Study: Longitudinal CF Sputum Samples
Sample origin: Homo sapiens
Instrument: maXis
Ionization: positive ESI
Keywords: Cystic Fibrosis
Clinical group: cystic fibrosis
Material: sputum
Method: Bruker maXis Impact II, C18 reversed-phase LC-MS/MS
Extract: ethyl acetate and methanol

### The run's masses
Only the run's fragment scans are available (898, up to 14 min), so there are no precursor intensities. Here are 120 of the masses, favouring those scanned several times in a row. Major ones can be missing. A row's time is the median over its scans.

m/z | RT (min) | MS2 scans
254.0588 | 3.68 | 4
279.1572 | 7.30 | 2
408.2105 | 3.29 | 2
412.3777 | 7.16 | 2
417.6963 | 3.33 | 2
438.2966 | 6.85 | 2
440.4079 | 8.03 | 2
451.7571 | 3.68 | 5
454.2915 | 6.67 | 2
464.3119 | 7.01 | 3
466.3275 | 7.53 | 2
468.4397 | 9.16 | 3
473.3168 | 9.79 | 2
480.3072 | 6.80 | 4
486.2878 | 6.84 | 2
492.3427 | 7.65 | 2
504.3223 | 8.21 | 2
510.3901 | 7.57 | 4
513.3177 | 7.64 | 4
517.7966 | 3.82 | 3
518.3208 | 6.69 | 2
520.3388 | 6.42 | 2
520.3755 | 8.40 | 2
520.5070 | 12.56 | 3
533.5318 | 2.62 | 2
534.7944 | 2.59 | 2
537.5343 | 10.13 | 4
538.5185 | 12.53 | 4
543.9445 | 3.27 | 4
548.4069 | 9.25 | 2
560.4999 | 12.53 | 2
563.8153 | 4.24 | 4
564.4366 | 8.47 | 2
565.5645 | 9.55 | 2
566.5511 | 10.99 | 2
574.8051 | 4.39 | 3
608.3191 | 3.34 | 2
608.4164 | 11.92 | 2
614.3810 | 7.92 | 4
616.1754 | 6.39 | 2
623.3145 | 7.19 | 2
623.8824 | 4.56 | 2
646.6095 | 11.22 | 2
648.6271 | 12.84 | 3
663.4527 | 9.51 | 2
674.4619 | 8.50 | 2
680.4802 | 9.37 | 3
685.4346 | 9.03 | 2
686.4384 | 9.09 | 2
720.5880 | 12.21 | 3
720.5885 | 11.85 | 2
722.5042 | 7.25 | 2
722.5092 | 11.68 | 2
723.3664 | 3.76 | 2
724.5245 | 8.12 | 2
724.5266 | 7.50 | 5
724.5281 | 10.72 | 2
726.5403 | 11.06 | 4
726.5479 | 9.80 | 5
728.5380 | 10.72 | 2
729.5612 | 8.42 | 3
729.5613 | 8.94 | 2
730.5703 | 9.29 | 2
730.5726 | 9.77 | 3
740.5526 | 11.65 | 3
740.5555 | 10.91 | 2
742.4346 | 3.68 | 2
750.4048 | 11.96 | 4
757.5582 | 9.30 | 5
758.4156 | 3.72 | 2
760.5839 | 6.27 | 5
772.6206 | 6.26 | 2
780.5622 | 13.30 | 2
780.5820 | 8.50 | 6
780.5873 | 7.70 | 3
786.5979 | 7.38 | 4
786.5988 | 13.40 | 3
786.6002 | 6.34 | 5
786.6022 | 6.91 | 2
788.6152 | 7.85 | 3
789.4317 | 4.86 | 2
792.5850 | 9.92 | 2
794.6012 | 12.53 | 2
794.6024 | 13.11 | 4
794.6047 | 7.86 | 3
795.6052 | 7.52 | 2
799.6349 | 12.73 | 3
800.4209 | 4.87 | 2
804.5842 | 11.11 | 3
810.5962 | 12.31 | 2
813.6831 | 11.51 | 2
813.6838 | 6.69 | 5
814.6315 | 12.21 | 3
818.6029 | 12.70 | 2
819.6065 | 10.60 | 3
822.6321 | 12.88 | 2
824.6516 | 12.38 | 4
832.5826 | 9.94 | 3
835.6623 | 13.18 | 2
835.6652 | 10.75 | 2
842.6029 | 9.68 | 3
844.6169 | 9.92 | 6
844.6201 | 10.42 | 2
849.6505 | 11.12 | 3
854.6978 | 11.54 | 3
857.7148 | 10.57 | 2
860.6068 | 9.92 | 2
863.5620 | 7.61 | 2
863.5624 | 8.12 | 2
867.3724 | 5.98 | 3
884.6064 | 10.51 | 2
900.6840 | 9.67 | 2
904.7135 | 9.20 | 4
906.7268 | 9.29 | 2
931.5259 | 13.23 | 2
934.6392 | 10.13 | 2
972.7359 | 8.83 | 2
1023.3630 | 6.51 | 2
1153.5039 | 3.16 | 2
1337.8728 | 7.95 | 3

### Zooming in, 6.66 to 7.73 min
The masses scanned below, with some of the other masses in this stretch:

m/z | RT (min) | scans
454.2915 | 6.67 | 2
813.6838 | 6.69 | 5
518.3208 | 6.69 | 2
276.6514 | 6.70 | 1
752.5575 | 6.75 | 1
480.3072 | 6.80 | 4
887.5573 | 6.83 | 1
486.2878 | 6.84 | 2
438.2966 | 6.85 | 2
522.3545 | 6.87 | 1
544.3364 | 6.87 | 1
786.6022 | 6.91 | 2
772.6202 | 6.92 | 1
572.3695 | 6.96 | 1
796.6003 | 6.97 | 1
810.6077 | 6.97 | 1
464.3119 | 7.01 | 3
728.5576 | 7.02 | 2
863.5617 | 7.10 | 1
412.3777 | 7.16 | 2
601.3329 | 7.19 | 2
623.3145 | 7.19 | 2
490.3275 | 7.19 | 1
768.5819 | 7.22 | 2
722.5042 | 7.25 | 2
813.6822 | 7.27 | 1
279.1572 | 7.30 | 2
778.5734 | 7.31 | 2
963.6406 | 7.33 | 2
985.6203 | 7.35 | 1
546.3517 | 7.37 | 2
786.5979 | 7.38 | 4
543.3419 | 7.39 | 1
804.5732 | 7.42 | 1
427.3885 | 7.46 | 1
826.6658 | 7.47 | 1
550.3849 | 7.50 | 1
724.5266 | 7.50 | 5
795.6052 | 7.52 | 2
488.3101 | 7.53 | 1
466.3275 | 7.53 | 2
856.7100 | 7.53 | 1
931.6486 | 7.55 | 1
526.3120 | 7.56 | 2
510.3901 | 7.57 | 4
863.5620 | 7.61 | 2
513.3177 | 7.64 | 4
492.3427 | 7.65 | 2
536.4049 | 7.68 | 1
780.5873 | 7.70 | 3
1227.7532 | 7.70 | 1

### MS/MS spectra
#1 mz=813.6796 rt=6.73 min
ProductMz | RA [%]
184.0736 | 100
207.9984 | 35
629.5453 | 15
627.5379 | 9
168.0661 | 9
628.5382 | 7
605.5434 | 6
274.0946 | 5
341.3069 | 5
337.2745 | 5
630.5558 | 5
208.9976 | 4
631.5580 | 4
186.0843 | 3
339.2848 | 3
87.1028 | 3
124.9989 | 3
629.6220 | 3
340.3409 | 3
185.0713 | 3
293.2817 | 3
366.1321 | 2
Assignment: C47H94N2O6P+; most likely C47H93N2O6P as [M+H]+. No structure assigned. Likely class: Sphingolipids.
Peak formulas, by exact mass: 630.5558 = C37H77NO4P+ | 628.5382 = C37H75NO4P+ | 208.9976 = C9H6O4P+ | 207.9984 = C5H7NO6P+ | 168.0661 = C8H10NO3+

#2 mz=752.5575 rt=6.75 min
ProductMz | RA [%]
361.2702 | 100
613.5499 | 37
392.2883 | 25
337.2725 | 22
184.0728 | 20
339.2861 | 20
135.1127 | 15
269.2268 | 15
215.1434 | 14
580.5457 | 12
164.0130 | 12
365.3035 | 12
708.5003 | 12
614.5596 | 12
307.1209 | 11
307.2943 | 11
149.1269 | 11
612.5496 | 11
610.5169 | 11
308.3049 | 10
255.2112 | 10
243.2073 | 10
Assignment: Ion formula probably C43H79NO7P+. Likely class: Glycerophospholipids.
Peak formulas, by exact mass: 708.5003 = C40H71NO7P+ (C3H8 lost) | 580.5457 = C40H70NO+ | 392.2883 = C20H43NO4P+ | 365.3035 = C23H41O3+ | 361.2702 = C23H37O3+ | 339.2861 = C21H39O3+ | 337.2725 = C21H37O3+ | 269.2268 = C20H29+ | 255.2112 = C19H27+ | 215.1434 = C15H19O+

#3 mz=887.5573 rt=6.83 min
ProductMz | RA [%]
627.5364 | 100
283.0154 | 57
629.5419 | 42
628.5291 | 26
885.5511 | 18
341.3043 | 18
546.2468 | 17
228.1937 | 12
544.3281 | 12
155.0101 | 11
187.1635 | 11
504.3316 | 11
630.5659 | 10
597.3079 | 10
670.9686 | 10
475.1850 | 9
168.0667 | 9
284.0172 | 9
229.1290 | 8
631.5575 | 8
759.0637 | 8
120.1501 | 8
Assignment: C47H84O13P+; most likely C47H83O13P as [M+H]+. No structure assigned. Likely class: Glycerophospholipids. This scan alone may not settle the call.
Peak formulas, by exact mass: 627.5364 = C41H71O4+ | 341.3043 = C21H41O3+ | 283.0154 = C15H8O4P+ | 155.0101 = C3H8O5P+

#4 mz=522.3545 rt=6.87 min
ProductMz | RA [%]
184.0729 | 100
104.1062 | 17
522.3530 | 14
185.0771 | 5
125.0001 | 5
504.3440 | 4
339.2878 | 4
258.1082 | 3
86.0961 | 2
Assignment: [M+H]+ of LPC 18:1, C26H52NO7P (rule-based lipid annotation). Double-bond position and branching are not determined.
Peak formulas, by exact mass: 522.3530 = C26H53NO7P+ (precursor) | 504.3440 = C26H51NO6P+ (H2O lost) | 125.0001 = C2H6O4P+ | 104.1062 = C5H14NO+

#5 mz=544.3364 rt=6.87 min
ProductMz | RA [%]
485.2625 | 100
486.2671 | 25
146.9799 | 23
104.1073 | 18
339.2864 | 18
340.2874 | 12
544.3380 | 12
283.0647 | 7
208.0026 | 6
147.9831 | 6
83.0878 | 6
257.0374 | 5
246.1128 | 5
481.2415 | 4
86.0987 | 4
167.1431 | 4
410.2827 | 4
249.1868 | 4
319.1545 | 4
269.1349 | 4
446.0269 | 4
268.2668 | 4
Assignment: Appears at about the same time as scan 4, and the two masses fit one molecule, C26H52NO7P, as [M+H]+ there and [M+Na]+ here. The ion is then C26H52NNaO7P+.
Peak formulas, by exact mass: 544.3380 = C26H52NNaO7P+ (precursor) | 485.2625 = C23H43NaO7P+ (C3H9N lost) | 246.1128 = C14H16NO3+ | 167.1431 = C11H19O+ | 104.1073 = C5H14NO+

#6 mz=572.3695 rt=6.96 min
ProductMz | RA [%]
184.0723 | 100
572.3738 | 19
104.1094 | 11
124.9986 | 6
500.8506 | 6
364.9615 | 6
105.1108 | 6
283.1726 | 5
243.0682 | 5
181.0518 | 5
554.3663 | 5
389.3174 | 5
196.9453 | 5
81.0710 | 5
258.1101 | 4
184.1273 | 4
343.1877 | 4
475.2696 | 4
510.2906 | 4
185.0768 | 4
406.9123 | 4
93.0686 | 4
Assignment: [M+H]+ of LPC 22:4, C30H54NO7P.
Peak formulas, by exact mass: 572.3738 = C30H55NO7P+ (precursor) | 343.1877 = C14H32O7P+ | 124.9986 = C2H6O4P+ | 81.0710 = C6H9+

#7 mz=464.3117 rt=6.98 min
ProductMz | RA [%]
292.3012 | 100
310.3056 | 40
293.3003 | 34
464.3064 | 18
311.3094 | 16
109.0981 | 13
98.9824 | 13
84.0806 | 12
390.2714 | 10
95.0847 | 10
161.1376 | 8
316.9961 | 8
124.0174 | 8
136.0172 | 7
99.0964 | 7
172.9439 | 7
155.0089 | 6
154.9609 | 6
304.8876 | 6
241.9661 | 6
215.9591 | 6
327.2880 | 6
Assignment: A weak lead: LPE O-18:2, C23H46NO6P, [M+H]+.
Peak formulas, by exact mass: 327.2880 = C20H39O3+ | 292.3012 = C20H38N+ | 155.0089 = C3H8O5P+ | 98.9824 = H4O4P+ | 95.0847 = C7H11+ | 84.0806 = C5H10N+

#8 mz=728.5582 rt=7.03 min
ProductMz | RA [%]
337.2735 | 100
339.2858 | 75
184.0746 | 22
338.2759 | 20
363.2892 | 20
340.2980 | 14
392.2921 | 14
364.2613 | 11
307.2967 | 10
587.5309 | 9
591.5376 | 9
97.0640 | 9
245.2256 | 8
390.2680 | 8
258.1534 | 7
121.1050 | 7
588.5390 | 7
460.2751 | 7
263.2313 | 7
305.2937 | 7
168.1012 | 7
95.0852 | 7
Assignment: C41H79NO7P+; most likely C41H78NO7P as [M+H]+. No structure assigned. Likely class: Glycerophospholipids.
Peak formulas, by exact mass: 591.5376 = C38H71O4+ | 363.2892 = C23H39O3+ | 340.2980 = C24H38N+ | 339.2858 = C21H39O3+ | 337.2735 = C21H37O3+ | 307.2967 = C21H39O+ | 245.2256 = C18H29+ | 168.1012 = C9H14NO2+ | 97.0640 = C6H9O+ | 95.0852 = C7H11+

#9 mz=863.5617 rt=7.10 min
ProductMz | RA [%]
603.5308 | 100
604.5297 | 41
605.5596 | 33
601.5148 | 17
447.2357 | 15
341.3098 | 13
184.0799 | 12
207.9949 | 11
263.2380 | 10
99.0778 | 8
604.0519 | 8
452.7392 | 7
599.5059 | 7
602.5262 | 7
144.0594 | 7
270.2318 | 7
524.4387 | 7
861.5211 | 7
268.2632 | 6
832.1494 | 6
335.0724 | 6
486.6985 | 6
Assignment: C45H84O13P+; most likely C45H83O13P as [M+H]+. No structure assigned. Likely class: Glycerophospholipids.
Peak formulas, by exact mass: 603.5308 = C39H71O4+ | 599.5059 = C39H67O4+ | 263.2380 = C18H31O+

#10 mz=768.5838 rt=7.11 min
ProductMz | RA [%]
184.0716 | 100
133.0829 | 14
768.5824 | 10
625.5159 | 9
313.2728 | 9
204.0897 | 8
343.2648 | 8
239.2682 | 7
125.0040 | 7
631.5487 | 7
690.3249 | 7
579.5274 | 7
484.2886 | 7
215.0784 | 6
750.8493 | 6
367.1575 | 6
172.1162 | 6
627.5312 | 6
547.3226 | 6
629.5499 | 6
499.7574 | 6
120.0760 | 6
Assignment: A weak lead: PC O-36:4, C44H82NO7P, [M+H]+.
Peak formulas, by exact mass: 768.5824 = C44H83NO7P+ (precursor) | 629.5499 = C41H73O4+ | 627.5312 = C41H71O4+ | 343.2648 = C23H35O2+ | 313.2728 = C19H37O3+

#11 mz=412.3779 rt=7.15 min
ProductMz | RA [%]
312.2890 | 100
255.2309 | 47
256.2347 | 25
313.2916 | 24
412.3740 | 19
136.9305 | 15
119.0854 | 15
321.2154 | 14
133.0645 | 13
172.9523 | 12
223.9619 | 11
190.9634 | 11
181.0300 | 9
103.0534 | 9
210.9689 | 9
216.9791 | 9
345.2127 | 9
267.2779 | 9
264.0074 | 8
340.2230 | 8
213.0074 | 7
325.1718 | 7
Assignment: Ion formula probably C25H50NO3+.
Peak formulas, by exact mass: 412.3740 = C25H50NO3+ (precursor) | 312.2890 = C19H38NO2+ | 255.2309 = C16H31O2+ | 133.0645 = C9H9O+ | 119.0854 = C9H11+ | 103.0534 = C8H7+

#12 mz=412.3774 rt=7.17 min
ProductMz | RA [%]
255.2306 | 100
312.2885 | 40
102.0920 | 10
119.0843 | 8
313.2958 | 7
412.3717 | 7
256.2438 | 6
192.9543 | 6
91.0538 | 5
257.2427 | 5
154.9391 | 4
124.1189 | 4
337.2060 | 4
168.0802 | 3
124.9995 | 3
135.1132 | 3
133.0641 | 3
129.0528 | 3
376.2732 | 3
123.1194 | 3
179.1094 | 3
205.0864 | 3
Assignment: C25H50NO3+; most likely C25H49NO3 as [M+H]+. No structure assigned. Likely class: Fatty Acyls.
Peak formulas, by exact mass: 312.2885 = C19H38NO2+ | 255.2306 = C16H31O2+ | 119.0843 = C9H11+ | 102.0920 = C5H12NO+ | 91.0538 = C7H7+
Structure candidates for C25H49NO3 [M+H]+, most likely first: CCCCCCCCCCCCCC(=O)OCCN1C(C)(C)CC(O)CC1(C)C (in silico) (20%) | other (80%)

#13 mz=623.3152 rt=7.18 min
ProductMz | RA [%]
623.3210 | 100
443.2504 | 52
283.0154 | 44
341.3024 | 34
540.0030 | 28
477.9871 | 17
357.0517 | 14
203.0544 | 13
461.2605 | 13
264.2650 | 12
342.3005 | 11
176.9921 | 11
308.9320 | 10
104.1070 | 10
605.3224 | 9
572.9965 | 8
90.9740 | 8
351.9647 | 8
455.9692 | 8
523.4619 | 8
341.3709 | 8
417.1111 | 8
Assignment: Ion formula probably C27H53NaO12P+. This scan alone may not settle the call.

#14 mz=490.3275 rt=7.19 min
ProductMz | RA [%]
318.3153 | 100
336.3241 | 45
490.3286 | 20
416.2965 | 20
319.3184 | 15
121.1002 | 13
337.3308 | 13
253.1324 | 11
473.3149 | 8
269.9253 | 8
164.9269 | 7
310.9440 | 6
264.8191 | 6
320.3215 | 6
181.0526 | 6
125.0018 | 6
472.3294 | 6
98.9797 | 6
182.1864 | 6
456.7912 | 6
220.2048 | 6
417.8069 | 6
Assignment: A weak lead: LPE O-20:3, C25H48NO6P, [M+H]+. This scan alone may not settle the call.
Peak formulas, by exact mass: 490.3286 = C25H49NO6P+ (precursor) | 336.3241 = C22H42NO+ | 318.3153 = C22H40N+ | 220.2048 = C15H26N+ | 121.1002 = C9H13+

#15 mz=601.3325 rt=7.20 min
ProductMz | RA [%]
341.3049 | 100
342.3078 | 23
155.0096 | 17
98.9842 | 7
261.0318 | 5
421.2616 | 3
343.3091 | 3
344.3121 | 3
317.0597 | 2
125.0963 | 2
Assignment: [M+H]+ of LPI 18:0, C27H53O12P.
Peak formulas, by exact mass: 341.3049 = C21H41O3+ | 155.0096 = C3H8O5P+ | 98.9842 = H4O4P+

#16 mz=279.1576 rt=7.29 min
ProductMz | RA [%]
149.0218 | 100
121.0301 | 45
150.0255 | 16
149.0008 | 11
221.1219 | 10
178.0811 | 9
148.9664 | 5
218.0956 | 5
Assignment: Tentatively Dibutyl phthalate, CCCCOC(=O)c1ccccc1C(=O)OCCCC or a related isomer (C16H22O4, [M+H]+). Likely class: Benzene and substituted derivatives.
Peak formulas, by exact mass: 149.0218 = C8H5O3+

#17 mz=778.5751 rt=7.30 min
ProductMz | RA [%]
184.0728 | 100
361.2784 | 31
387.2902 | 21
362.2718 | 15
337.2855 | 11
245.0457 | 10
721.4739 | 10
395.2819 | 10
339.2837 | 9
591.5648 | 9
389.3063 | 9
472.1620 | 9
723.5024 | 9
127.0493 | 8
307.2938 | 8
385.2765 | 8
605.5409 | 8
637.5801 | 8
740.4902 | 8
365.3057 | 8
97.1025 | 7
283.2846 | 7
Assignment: Ion formula probably C45H81NO7P+. Likely class: Glycerophospholipids.
Peak formulas, by exact mass: 387.2902 = C25H39O3+ | 365.3057 = C23H41O3+

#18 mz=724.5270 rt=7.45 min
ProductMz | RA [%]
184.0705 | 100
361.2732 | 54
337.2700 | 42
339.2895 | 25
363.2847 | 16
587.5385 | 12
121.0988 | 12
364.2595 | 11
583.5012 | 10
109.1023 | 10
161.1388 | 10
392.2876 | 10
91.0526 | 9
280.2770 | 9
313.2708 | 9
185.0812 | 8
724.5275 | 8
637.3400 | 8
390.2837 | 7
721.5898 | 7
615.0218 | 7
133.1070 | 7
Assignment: The ion is C41H75NO7P+. Likely class: Glycerophospholipids.
Peak formulas, by exact mass: 724.5275 = C41H75NO7P+ (precursor) | 587.5385 = C39H71O3+ | 361.2732 = C23H37O3+ | 339.2895 = C21H39O3+ | 337.2700 = C21H37O3+ | 313.2708 = C19H37O3+ | 185.0812 = C9H13O4+ | 109.1023 = C8H13+ | 91.0526 = C7H7+

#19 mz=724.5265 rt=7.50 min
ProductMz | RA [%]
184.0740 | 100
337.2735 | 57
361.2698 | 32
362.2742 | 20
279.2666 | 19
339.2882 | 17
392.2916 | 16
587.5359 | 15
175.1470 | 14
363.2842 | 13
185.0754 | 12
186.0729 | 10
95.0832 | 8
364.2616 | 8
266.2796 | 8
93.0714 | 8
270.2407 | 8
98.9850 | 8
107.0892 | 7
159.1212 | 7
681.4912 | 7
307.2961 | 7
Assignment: Ion formula probably C41H75NO7P+.
Peak formulas, by exact mass: 587.5359 = C39H71O3+ | 361.2698 = C23H37O3+ | 339.2882 = C21H39O3+ | 337.2735 = C21H37O3+ | 307.2961 = C21H39O+ | 279.2666 = C19H35O+ | 270.2407 = C16H32NO2+ | 175.1470 = C13H19+ | 98.9850 = H4O4P+

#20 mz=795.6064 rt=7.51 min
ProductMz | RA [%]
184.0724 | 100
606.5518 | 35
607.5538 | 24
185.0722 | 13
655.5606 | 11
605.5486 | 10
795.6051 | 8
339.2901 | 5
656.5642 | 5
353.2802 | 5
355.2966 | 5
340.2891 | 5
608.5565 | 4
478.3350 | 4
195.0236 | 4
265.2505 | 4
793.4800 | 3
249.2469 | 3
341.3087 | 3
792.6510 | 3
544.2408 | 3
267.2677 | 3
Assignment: Ion formula probably C45H84N2O7P+. This ion alone may not settle the call.
Peak formulas, by exact mass: 795.6051 = C45H84N2O7P+ (precursor) | 606.5518 = C35H77NO4P+

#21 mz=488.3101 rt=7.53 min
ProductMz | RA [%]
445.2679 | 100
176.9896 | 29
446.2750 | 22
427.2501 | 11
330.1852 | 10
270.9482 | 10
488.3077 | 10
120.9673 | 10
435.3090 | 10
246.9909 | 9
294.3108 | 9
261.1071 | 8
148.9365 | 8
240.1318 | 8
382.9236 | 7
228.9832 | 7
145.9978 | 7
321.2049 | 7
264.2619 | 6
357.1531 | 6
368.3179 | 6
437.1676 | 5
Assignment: A weak lead: LPE O-18:1, C23H48NO6P, [M+Na]+.
Peak formulas, by exact mass: 488.3077 = C23H48NNaO6P+ (precursor) | 445.2679 = C21H43NaO6P+ (C2H5N lost) | 145.9978 = C2H6NNaO3P+ | 120.9673 = C2H2O4P+

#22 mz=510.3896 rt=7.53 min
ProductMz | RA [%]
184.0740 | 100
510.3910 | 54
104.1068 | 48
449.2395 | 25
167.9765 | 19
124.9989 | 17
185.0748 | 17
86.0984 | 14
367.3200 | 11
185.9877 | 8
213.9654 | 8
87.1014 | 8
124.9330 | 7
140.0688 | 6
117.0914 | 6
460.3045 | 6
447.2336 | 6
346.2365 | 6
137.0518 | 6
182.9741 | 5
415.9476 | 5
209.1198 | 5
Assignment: C26H57NO6P+; most likely C26H56NO6P as [M+H]+. No structure assigned. Likely class: Glycerophospholipids.
Peak formulas, by exact mass: 510.3910 = C26H57NO6P+ (precursor) | 367.3200 = C23H43O3+ | 140.0688 = C7H10NO2+ | 124.9989 = C2H6O4P+ | 117.0914 = C6H13O2+ | 104.1068 = C5H14NO+

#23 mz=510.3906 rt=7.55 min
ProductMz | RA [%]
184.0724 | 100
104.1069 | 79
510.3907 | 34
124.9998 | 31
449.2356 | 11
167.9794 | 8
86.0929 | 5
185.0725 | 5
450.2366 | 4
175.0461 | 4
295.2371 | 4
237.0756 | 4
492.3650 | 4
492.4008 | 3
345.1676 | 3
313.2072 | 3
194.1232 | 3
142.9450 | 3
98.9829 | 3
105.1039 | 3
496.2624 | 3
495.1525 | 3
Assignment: Likely the lipid LPC O-18:0 (C26H56NO6P, [M+H]+).
Peak formulas, by exact mass: 510.3907 = C26H57NO6P+ (precursor) | 124.9998 = C2H6O4P+ | 104.1069 = C5H14NO+

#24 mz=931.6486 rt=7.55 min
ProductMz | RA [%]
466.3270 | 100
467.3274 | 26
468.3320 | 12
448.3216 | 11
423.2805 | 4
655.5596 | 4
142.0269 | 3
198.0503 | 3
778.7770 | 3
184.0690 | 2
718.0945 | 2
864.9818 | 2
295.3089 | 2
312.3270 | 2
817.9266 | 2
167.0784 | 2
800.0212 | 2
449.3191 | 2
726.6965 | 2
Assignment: Comes out with scan 21, and together they fit one molecule, C23H48NO6P, as [M+Na]+ there and [2M+H]+ here. So this ion is probably C46H97N2O12P2+.

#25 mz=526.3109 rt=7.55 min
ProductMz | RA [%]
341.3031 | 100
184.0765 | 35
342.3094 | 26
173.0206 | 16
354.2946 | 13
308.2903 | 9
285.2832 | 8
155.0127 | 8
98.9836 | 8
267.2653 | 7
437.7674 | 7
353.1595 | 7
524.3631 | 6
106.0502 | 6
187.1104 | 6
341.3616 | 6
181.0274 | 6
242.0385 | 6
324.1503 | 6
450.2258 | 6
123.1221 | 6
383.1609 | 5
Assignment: A weak lead: LPS 18:0, C24H48NO9P, [M+H]+.
Peak formulas, by exact mass: 341.3031 = C21H41O3+ | 267.2653 = C18H35O+ | 187.1104 = C13H15O+ | 173.0206 = C3H10O6P+ | 106.0502 = C3H8NO3+ | 98.9836 = H4O4P+

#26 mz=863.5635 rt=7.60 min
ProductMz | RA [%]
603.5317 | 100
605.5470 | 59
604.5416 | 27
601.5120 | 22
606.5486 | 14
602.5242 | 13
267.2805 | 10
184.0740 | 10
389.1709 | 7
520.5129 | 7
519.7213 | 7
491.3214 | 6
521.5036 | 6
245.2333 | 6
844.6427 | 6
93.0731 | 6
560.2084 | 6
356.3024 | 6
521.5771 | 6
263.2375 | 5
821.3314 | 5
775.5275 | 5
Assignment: Likely the lipid PI 36:2 (C45H83O13P, [M+H]+).
Peak formulas, by exact mass: 605.5470 = C39H73O4+ | 603.5317 = C39H71O4+ | 521.5036 = C38H65+ | 491.3214 = C25H47O9+ | 263.2375 = C18H31O+

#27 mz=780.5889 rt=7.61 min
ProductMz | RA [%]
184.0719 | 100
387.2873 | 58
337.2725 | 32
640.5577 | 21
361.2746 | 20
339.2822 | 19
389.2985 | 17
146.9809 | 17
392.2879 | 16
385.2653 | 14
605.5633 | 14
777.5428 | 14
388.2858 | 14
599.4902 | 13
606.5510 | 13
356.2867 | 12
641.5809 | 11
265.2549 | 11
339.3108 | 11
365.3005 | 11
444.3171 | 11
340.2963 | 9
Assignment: Ion formula probably C45H83NO7P+. Likely class: Glycerophospholipids.
Peak formulas, by exact mass: 392.2879 = C20H43NO4P+ | 388.2858 = C24H38NO3+ | 387.2873 = C25H39O3+ | 361.2746 = C23H37O3+ | 337.2725 = C21H37O3+

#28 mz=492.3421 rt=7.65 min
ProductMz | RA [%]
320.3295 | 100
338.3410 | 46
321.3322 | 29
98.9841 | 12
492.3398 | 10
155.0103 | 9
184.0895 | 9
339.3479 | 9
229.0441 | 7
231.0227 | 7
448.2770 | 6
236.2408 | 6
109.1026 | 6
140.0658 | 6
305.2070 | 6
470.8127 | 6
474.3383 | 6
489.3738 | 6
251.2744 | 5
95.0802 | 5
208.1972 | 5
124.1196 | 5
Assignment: Likely the lipid LPE O-20:2 (C25H50NO6P, [M+H]+).
Peak formulas, by exact mass: 492.3398 = C25H51NO6P+ (precursor) | 448.2770 = C22H43NO6P+ (C3H8 lost) | 338.3410 = C22H44NO+ | 320.3295 = C22H42N+ | 251.2744 = C18H35+ | 155.0103 = C3H8O5P+ | 98.9841 = H4O4P+

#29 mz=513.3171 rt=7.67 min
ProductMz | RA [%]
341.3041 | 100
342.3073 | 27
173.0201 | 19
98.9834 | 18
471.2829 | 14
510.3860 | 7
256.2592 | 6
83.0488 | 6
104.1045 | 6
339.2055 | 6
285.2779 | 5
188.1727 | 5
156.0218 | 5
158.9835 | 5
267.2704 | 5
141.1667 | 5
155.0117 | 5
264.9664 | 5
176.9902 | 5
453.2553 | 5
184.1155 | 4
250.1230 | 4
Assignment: A weak lead: LPG 18:0, C24H49O9P, [M+H]+.
Peak formulas, by exact mass: 341.3041 = C21H41O3+ | 285.2779 = C18H37O2+ | 173.0201 = C3H10O6P+ | 158.9835 = C5H4O4P+ | 98.9834 = H4O4P+ | 83.0488 = C5H7O+

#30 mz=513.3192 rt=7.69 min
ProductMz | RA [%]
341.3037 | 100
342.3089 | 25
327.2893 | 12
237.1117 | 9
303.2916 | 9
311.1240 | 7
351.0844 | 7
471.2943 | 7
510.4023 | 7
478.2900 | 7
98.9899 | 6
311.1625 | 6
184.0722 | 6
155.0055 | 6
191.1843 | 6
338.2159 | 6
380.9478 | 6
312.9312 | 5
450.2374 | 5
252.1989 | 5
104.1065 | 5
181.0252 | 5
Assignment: A weak lead: LPG 18:0, C24H49O9P, [M+H]+.
Peak formulas, by exact mass: 341.3037 = C21H41O3+ | 327.2893 = C20H39O3+ | 311.1625 = C13H28O6P+ | 311.1240 = C12H24O7P+ | 237.1117 = C13H17O4+ | 181.0252 = C5H10O5P+

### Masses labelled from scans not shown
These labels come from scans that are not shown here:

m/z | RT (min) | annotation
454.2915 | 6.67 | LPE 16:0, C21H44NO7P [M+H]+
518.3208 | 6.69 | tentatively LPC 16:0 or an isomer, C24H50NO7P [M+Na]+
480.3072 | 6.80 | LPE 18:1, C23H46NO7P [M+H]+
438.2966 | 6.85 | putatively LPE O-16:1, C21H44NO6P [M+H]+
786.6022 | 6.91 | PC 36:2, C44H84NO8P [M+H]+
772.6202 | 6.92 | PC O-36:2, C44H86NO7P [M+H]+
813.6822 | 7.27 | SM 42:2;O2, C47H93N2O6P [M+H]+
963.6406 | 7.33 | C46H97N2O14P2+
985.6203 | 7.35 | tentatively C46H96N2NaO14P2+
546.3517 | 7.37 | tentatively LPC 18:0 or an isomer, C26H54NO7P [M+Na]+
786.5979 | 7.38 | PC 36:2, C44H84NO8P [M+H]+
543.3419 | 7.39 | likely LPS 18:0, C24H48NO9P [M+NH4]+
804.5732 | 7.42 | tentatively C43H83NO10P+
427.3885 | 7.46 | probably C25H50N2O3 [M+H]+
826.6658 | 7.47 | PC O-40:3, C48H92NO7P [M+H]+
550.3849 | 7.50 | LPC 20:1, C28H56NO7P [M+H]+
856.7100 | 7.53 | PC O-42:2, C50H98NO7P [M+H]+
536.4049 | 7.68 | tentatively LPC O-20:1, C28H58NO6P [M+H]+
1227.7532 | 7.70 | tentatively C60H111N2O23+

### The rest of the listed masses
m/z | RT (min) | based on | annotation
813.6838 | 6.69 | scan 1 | probably C47H93N2O6P [M+H]+
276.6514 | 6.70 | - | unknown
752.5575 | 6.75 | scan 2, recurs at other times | tentatively C43H79NO7P+ (perhaps background, or a peak's tail)
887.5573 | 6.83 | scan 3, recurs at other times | probably C47H83O13P [M+H]+ (perhaps background, or a peak's tail)
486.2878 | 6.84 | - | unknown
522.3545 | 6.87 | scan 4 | LPC 18:1, C26H52NO7P [M+H]+
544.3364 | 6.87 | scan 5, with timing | probably [M+Na]+ of the molecule that gives 522.3545 (LPC 18:1)
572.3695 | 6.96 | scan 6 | LPC 22:4, C30H54NO7P [M+H]+
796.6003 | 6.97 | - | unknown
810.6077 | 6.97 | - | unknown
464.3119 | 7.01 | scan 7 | tentatively LPE O-18:2, C23H46NO6P [M+H]+
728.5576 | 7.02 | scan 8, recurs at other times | probably C41H78NO7P [M+H]+ (perhaps background, or a peak's tail)
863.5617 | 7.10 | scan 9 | probably C45H83O13P [M+H]+
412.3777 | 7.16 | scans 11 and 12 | probably C25H49NO3 [M+H]+
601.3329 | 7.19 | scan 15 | LPI 18:0, C27H53O12P [M+H]+
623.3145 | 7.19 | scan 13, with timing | probably [M+Na]+ of the molecule that gives 601.3329 (LPI 18:0)
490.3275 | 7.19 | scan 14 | tentatively LPE O-20:3, C25H48NO6P [M+H]+
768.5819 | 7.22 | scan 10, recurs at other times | tentatively PC O-36:4, C44H82NO7P [M+H]+ (perhaps background, or a peak's tail)
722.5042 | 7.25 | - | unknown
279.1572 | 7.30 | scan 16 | tentatively Dibutyl phthalate or an isomer, C16H22O4 [M+H]+, usually a lab contaminant
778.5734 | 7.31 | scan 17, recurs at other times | tentatively C45H81NO7P+ (perhaps background, or a peak's tail)
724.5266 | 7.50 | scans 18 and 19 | C41H75NO7P+
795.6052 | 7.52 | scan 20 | tentatively C45H84N2O7P+
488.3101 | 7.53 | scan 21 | tentatively LPE O-18:1, C23H48NO6P [M+Na]+
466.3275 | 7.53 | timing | probably [M+H]+ of the molecule that gives 488.3101 (tentatively LPE O-18:1)
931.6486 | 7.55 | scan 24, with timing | probably [2M+H]+ of the molecule that gives 488.3101 (tentatively LPE O-18:1)
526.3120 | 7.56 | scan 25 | tentatively LPS 18:0, C24H48NO9P [M+H]+
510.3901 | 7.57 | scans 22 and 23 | likely LPC O-18:0, C26H56NO6P [M+H]+
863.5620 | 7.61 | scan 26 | likely PI 36:2, C45H83O13P [M+H]+
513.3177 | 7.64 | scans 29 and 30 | tentatively LPG 18:0, C24H49O9P [M+H]+
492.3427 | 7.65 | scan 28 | likely LPE O-20:2, C25H50NO6P [M+H]+
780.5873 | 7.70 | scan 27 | tentatively C45H83NO7P+

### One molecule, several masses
- At 6.87 min, 2 masses probably come from one molecule, LPC 18:1 (C26H52NO7P): 522.3545 [M+H]+ and 544.3364 [M+Na]+.
- At 7.19 min, 2 masses probably come from one molecule, LPI 18:0 (C27H53O12P): 601.3329 [M+H]+ and 623.3145 [M+Na]+.
- At 7.53 min, 3 masses probably come from one molecule, tentatively LPE O-18:1 (C23H48NO6P): 488.3101 [M+Na]+, 466.3275 [M+H]+ and 931.6486 [2M+H]+.